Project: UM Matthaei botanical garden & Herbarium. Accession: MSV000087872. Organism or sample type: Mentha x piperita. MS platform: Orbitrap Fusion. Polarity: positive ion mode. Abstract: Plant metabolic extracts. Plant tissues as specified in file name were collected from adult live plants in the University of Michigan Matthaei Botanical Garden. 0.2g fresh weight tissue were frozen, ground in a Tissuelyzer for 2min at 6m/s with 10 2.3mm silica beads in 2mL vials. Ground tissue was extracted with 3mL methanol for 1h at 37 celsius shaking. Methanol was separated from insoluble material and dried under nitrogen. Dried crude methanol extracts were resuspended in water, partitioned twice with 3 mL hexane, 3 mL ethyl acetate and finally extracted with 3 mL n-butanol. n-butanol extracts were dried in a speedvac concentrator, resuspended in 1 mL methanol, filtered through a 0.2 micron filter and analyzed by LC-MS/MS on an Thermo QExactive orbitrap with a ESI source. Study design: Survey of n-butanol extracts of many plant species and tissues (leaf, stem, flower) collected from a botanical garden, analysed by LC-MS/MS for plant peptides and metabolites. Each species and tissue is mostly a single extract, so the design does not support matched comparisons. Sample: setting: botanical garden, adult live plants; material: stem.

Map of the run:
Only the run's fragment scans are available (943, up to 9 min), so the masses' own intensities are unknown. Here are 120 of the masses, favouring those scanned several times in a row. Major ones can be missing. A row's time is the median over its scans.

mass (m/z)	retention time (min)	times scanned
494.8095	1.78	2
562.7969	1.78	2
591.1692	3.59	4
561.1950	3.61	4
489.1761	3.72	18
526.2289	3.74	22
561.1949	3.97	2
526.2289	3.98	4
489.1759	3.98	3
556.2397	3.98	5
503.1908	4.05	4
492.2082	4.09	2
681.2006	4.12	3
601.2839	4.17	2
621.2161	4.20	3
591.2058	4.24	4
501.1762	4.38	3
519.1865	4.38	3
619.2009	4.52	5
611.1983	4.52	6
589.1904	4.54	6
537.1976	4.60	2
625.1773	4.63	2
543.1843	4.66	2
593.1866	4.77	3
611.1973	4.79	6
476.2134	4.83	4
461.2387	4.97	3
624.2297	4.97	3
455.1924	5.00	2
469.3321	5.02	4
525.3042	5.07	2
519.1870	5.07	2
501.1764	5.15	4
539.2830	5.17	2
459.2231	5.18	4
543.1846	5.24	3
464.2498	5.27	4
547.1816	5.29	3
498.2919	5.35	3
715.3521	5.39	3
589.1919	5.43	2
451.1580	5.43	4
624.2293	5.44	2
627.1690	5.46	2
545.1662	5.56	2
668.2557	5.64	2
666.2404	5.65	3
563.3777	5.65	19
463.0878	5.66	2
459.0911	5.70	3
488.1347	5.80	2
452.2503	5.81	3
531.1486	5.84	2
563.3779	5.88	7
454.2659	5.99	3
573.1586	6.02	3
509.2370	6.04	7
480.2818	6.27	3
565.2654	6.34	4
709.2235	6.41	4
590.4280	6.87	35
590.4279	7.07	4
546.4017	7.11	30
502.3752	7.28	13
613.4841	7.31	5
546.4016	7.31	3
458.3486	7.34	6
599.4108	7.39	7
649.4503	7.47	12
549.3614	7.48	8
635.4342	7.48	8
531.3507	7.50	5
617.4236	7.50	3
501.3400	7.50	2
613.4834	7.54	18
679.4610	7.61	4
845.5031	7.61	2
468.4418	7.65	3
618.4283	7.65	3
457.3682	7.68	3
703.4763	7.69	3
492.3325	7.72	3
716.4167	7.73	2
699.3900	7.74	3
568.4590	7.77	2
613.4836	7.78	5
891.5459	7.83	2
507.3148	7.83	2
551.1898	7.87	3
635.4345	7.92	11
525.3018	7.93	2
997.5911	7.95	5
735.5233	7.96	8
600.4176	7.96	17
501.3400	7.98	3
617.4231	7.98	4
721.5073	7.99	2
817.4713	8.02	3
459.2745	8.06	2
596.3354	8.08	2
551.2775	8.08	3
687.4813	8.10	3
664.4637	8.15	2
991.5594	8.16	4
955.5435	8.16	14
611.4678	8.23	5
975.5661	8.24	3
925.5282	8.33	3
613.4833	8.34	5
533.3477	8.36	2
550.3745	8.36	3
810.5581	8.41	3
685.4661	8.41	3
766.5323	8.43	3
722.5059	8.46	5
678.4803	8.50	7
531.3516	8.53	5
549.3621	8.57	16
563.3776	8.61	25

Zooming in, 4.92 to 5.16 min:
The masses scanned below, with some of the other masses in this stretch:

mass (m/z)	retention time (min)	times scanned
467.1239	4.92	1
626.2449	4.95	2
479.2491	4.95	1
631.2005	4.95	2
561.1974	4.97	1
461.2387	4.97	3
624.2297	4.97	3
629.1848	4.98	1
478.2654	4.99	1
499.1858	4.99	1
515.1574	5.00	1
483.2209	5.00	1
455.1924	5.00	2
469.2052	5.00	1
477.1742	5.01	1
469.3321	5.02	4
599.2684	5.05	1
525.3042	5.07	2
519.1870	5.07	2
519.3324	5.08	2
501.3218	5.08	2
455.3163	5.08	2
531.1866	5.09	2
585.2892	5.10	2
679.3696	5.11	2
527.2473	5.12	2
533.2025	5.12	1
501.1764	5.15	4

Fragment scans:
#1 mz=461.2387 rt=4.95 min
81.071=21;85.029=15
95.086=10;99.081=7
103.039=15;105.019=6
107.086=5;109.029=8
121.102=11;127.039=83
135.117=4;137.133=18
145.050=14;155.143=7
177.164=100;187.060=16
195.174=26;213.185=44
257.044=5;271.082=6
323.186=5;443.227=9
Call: C22H37O10+; most likely C22H36O10 as [M+H]+. No structure assigned.

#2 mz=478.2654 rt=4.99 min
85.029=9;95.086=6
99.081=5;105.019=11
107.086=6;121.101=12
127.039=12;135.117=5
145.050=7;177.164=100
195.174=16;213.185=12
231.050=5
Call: Appears at about the same time as scan 1, and the two masses fit one molecule, C22H36O10, as [M+H]+ there and [M+NH4]+ here. So this ion is probably C22H40NO10+.

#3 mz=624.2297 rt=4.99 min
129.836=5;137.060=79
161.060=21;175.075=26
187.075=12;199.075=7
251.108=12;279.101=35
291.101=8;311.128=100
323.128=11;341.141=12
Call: C29H38NO14+; most likely C29H34O14 as [M+NH4]+. No structure assigned. Likely class: 2-arylbenzofuran flavonoids.
Ranked candidates for C29H34O14 [M+NH4]+:
- COc1cc(C2Oc3c(OC)cc(C=CCOC4OC(COC(=O)CC(=O)O)C(O)C(O)C4O)cc3C2CO)ccc1O (in silico): 10%
- other: 90%

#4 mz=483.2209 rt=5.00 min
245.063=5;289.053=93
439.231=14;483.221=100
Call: Appears at about the same time as scan 1, and together they fit one molecule, C22H36O10, as [M+H]+ there and [M+Na]+ here. That would make the ion C22H36NaO10+.
Ranked candidates for C22H36O10 [M+Na]+:
- CC1=C(CCC(C)O)C(C)(C)CC(OC2OC(COC(=O)CC(=O)O)C(O)C(O)C2O)C1 (in silico): 8%
- CC(C=CC1C(C)CC(O)CC1(C)C)OC1OC(COC(=O)CC(=O)O)C(O)C(O)C1O (in silico): 5%
- other: 87%

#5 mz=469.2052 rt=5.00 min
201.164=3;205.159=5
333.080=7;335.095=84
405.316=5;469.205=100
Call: C21H34NaO10+; most likely C21H34O10 as [M+Na]+. No structure assigned. Likely class: Prenol lipids.

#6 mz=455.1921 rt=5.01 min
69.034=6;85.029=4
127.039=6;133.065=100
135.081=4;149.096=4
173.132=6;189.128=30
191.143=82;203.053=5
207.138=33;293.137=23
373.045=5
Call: Tentative composition C22H31O10+.

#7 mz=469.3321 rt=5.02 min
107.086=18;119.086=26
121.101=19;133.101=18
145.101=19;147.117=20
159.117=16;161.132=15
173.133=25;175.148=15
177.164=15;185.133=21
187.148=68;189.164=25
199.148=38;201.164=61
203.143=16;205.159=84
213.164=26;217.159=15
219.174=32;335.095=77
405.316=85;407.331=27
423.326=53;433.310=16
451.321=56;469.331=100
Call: The ion is C30H45O4+. Likely class: Prenol lipids.

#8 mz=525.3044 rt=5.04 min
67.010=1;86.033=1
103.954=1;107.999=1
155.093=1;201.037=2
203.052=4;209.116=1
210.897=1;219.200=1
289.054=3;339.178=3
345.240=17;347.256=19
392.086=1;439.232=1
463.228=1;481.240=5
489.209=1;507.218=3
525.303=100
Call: C26H46NaO9+; most likely C26H46O9 as [M+Na]+. No structure assigned.

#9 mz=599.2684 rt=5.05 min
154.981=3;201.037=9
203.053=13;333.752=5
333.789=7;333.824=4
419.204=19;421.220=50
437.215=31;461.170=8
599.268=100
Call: C27H44NaO13+; most likely C27H44O13 as [M+Na]+. No structure assigned.

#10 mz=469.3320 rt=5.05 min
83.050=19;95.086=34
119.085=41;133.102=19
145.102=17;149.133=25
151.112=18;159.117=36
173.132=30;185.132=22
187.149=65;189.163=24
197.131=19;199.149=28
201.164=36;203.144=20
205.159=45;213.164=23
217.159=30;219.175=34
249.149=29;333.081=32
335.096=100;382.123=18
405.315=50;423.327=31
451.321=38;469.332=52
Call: Losses from the precursor: H2O to 451.321, CH2O2 to 423.327. The ion is C30H45O4+. Likely class: Prenol lipids.

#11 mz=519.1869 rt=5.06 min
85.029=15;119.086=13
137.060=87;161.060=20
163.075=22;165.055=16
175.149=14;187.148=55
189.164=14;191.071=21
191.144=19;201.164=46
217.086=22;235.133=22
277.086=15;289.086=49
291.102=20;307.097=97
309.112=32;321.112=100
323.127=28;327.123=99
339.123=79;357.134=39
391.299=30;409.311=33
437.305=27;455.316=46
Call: The ion is C26H31O11+.

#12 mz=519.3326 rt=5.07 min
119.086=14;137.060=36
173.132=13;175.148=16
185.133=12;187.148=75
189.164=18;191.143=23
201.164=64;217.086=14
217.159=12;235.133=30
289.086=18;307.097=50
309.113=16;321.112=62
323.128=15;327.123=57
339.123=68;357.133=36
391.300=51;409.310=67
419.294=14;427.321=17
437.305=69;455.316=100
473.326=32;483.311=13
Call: Losses from the precursor: CH2O2 + H2O to 455.316. [M+H]+ of C30H46O7; probably CC1(C)CCC2(C(=O)O)CCC3(C)C(=CCC4C5(C)CC(O)C(O)C(C)(C(=O)O)C5CCC43C)C2C1O or a near isomer. Likely class: Prenol lipids.

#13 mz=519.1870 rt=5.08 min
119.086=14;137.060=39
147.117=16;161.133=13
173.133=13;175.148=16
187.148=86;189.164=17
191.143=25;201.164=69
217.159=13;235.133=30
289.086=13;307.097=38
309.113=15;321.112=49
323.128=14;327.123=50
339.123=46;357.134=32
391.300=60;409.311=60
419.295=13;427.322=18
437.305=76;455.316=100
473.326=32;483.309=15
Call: Losses from the precursor: C6H10O5 to 357.134, C6H12O6 to 339.123. The ion is C26H31O11+.

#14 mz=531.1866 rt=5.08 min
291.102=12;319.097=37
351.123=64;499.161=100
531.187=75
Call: Losses from the precursor: CH4O to 499.161, C6H12O6 to 351.123. Tentative composition C27H31O11+.

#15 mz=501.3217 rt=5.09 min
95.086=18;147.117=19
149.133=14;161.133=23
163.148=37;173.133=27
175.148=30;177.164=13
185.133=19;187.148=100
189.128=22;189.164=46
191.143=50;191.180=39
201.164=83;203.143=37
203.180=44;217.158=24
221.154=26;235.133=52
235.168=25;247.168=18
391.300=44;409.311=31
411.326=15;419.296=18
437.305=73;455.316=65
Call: Elutes with scan 12, and the two masses fit one molecule, C30H46O7, as [M+H]+ there and [M+H-H2O]+ here. That would make the ion C30H45O6+.

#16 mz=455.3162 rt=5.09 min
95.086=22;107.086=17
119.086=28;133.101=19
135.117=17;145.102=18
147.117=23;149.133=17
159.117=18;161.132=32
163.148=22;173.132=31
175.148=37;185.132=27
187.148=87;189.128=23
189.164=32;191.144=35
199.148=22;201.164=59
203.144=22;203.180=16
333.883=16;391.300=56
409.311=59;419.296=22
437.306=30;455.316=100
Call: Level 3: related to the [M+H]+ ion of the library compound, C=C(C)C1CCC2(C(=O)O)CCC3(C)C(CCC4C5(C)CCC(=O)C(C)(C)C5C(O)CC43C)C12, with -CH4 (-16.0313 Da). Formula C29H42O4, [M+H]+. The scaffold is a hypothesis.

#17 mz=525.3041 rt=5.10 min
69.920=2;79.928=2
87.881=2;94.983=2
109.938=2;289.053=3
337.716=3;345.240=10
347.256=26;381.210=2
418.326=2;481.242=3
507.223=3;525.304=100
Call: Losses from the precursor: C6H12O6 to 345.240. C26H46NaO9+; most likely C26H46O9 as [M+Na]+. No structure assigned. This scan alone may not settle the call.

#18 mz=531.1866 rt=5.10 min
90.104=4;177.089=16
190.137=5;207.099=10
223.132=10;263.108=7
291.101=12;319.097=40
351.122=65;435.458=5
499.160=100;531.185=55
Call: Losses from the precursor: CH4O to 499.160, C6H12O6 to 351.122. Tentative composition C27H31O11+.

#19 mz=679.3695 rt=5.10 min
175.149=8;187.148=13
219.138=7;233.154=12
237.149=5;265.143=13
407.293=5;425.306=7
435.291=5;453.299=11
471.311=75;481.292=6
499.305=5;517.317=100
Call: C36H55O12+; most likely C36H54O12 as [M+H]+. No structure assigned.

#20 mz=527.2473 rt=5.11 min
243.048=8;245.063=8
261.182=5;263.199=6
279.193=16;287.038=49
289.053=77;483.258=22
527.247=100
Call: Losses from the precursor: CO2 to 483.258. C24H40NaO11+; most likely C24H40O11 as [M+Na]+. No structure assigned.

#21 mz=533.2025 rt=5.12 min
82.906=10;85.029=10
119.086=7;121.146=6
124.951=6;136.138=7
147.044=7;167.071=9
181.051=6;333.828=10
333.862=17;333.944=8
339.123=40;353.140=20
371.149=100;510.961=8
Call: The ion is C27H33O11+.

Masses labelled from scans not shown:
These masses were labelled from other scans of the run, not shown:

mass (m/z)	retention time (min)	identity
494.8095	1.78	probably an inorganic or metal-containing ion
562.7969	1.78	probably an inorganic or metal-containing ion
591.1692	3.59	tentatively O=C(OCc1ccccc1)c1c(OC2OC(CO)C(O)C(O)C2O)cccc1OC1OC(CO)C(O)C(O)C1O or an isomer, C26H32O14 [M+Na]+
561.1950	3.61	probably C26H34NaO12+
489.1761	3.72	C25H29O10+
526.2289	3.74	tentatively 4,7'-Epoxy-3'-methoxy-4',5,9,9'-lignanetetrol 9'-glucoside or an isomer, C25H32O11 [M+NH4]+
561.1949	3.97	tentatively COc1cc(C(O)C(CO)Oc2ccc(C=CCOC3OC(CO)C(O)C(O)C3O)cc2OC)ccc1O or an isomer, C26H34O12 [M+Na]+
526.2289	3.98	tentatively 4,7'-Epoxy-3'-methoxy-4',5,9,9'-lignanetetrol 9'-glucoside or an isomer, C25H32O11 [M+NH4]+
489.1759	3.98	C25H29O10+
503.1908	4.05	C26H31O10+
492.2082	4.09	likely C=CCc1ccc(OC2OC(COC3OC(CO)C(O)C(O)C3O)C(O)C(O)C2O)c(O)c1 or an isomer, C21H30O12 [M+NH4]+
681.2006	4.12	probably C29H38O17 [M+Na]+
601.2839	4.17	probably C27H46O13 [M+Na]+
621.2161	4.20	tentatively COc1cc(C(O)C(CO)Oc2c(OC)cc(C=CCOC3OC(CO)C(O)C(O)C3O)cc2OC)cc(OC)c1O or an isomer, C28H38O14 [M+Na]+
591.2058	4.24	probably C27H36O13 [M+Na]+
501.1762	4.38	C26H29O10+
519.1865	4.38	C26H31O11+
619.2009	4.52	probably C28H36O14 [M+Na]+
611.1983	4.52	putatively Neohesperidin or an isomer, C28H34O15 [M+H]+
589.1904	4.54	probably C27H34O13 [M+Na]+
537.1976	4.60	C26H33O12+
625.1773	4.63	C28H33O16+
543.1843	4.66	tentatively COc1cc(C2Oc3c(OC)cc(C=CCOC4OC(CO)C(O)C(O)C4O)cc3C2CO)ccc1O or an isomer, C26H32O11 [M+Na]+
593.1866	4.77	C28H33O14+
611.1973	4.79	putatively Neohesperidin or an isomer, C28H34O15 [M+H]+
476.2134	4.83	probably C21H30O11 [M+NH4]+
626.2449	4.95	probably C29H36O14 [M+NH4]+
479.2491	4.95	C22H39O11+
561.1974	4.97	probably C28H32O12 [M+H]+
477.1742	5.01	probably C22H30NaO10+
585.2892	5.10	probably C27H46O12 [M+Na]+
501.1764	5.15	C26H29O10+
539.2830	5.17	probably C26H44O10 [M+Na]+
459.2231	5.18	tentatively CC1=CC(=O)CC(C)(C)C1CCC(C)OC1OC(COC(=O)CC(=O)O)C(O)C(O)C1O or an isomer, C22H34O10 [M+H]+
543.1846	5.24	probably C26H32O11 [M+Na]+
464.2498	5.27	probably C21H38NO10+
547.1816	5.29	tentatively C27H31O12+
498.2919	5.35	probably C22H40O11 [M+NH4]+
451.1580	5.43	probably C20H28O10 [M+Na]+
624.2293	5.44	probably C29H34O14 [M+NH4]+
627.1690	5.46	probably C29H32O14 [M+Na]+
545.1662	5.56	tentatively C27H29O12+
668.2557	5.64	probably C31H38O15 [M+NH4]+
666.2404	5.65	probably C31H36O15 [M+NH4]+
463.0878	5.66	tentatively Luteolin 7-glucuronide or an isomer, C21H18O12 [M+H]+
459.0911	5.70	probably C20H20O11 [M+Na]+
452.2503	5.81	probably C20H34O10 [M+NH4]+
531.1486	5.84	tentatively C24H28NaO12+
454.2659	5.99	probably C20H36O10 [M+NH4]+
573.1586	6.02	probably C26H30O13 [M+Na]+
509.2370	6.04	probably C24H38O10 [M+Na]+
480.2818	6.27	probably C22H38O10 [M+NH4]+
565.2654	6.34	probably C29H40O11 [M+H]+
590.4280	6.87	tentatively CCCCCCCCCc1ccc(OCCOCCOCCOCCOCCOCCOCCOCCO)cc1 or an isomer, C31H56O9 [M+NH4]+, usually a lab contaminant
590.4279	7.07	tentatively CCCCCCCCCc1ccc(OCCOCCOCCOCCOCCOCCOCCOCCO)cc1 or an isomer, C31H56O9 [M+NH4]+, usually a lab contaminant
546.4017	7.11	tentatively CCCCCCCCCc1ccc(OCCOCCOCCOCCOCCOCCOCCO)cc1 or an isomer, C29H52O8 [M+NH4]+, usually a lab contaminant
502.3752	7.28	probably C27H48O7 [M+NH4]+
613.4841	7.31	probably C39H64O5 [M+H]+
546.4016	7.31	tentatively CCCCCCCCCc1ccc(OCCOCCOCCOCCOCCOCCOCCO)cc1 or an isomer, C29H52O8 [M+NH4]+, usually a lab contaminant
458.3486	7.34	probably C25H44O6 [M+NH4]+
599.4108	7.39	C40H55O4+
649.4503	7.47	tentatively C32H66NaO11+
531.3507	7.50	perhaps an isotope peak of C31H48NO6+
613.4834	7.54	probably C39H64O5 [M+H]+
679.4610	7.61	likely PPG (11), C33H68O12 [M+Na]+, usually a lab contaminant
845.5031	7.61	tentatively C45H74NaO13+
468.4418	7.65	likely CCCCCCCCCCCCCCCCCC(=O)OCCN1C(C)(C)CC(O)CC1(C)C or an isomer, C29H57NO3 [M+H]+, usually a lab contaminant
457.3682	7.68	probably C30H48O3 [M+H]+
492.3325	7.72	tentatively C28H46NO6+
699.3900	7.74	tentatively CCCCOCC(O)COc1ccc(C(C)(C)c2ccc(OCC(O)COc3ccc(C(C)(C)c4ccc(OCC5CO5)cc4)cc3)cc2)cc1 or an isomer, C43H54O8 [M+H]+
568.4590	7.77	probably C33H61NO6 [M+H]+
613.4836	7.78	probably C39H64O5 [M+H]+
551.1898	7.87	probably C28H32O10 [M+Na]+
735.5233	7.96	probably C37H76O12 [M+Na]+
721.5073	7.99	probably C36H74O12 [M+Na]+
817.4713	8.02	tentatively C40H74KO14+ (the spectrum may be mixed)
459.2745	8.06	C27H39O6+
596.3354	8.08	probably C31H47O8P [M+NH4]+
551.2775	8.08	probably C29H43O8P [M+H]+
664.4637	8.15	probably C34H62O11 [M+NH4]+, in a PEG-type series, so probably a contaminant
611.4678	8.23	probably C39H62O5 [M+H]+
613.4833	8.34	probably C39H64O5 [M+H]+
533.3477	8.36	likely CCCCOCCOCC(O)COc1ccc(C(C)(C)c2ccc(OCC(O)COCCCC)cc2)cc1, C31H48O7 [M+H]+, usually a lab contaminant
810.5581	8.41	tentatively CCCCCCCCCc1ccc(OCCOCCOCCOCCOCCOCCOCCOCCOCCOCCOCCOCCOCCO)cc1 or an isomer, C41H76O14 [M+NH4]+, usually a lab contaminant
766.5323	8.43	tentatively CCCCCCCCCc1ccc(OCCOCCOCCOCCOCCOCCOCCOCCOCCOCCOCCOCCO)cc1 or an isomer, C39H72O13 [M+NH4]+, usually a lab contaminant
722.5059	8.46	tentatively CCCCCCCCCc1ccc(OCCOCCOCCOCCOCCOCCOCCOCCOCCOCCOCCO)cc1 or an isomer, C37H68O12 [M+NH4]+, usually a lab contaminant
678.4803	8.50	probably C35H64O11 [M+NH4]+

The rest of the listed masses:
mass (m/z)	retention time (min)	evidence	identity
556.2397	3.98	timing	probably [M+NH4]+ of the molecule that gives 561.1949 (C26H34O12)
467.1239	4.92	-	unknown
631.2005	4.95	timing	probably [M+Na]+ of the molecule that gives 626.2449 (C29H36O14)
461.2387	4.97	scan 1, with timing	probably [M+H]+ of the molecule that gives 478.2654 (C22H36O10)
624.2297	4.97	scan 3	probably C29H34O14 [M+NH4]+
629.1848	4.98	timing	probably [M+Na]+ of the molecule that gives 624.2297 (C29H34O14)
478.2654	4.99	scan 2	probably C22H36O10 [M+NH4]+
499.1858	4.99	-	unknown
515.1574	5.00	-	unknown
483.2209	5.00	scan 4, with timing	probably [M+Na]+ of the molecule that gives 478.2654 (C22H36O10)
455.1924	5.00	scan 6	tentatively C22H31O10+
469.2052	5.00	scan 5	probably C21H34O10 [M+Na]+
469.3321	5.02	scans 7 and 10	C30H45O4+
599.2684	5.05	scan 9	probably C27H44O13 [M+Na]+
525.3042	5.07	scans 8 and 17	probably C26H46O9 [M+Na]+
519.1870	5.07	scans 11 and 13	C26H31O11+
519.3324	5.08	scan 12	likely CC1(C)CCC2(C(=O)O)CCC3(C)C(=CCC4C5(C)CC(O)C(O)C(C)(C(=O)O)C5CCC43C)C2C1O or an isomer, C30H46O7 [M+H]+
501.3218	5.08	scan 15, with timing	probably [M+H-H2O]+ of the molecule that gives 519.3324 (C30H46O7)
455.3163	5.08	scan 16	probably C29H42O4 [M+H]+
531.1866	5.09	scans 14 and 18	tentatively C27H31O11+
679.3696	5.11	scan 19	probably C36H54O12 [M+H]+
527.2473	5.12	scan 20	probably C24H40O11 [M+Na]+
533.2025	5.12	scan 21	C27H33O11+
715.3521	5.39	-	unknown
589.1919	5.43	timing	probably [M+H-H2O]+ of the molecule that gives 624.2293 (C29H34O14)
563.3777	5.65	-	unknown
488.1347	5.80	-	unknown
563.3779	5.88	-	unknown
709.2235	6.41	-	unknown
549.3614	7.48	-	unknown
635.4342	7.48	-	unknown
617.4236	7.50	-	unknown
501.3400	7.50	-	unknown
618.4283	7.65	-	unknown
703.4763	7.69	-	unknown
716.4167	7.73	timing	probably [M+NH4]+ of the molecule that gives 699.3900 (C43H54O8)
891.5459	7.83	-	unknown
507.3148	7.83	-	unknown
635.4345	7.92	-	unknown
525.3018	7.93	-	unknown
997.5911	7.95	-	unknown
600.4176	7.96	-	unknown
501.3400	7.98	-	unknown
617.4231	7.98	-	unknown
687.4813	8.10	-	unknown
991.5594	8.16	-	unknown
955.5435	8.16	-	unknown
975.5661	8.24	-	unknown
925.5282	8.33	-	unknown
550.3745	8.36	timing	probably [M+NH4]+ of the molecule that gives 533.3477 (C31H48O7), usually a lab contaminant
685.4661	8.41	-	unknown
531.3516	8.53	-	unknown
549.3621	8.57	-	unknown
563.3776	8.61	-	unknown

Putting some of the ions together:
- At 3.97 min, 2 masses probably come from one molecule, tentatively COc1cc(C(O)C(CO)Oc2ccc(C=CCOC3OC(CO)C(O)C(O)C3O)cc2OC)ccc1O or an isomer (C26H34O12): 561.1949 [M+Na]+ and 556.2397 [M+NH4]+.
- At 4.95 min, 2 masses probably come from one molecule, C29H36O14: 626.2449 [M+NH4]+ and 631.2005 [M+Na]+.
- At 4.97 min, 2 masses probably come from one molecule, C29H34O14: 624.2297 [M+NH4]+ and 629.1848 [M+Na]+.
- At 4.99 min, 3 masses probably come from one molecule, C22H36O10: 478.2654 [M+NH4]+, 461.2387 [M+H]+ and 483.2209 [M+Na]+.
- At 5.08 min, 2 masses probably come from one molecule, likely CC1(C)CCC2(C(=O)O)CCC3(C)C(=CCC4C5(C)CC(O)C(O)C(C)(C(=O)O)C5CCC43C)C2C1O or an isomer (C30H46O7): 519.3324 [M+H]+ and 501.3218 [M+H-H2O]+.
- At 5.44 min, 2 masses probably come from one molecule, C29H34O14: 624.2293 [M+NH4]+ and 589.1919 [M+H-H2O]+.
- At 7.74 min, 2 masses probably come from one molecule, tentatively CCCCOCC(O)COc1ccc(C(C)(C)c2ccc(OCC(O)COc3ccc(C(C)(C)c4ccc(OCC5CO5)cc4)cc3)cc2)cc1 or an isomer (C43H54O8): 699.3900 [M+H]+ and 716.4167 [M+NH4]+.
- At 8.36 min, 2 masses probably come from one molecule, likely CCCCOCCOCC(O)COc1ccc(C(C)(C)c2ccc(OCC(O)COCCCC)cc2)cc1 (C31H48O7), usually a lab contaminant: 533.3477 [M+H]+ and 550.3745 [M+NH4]+.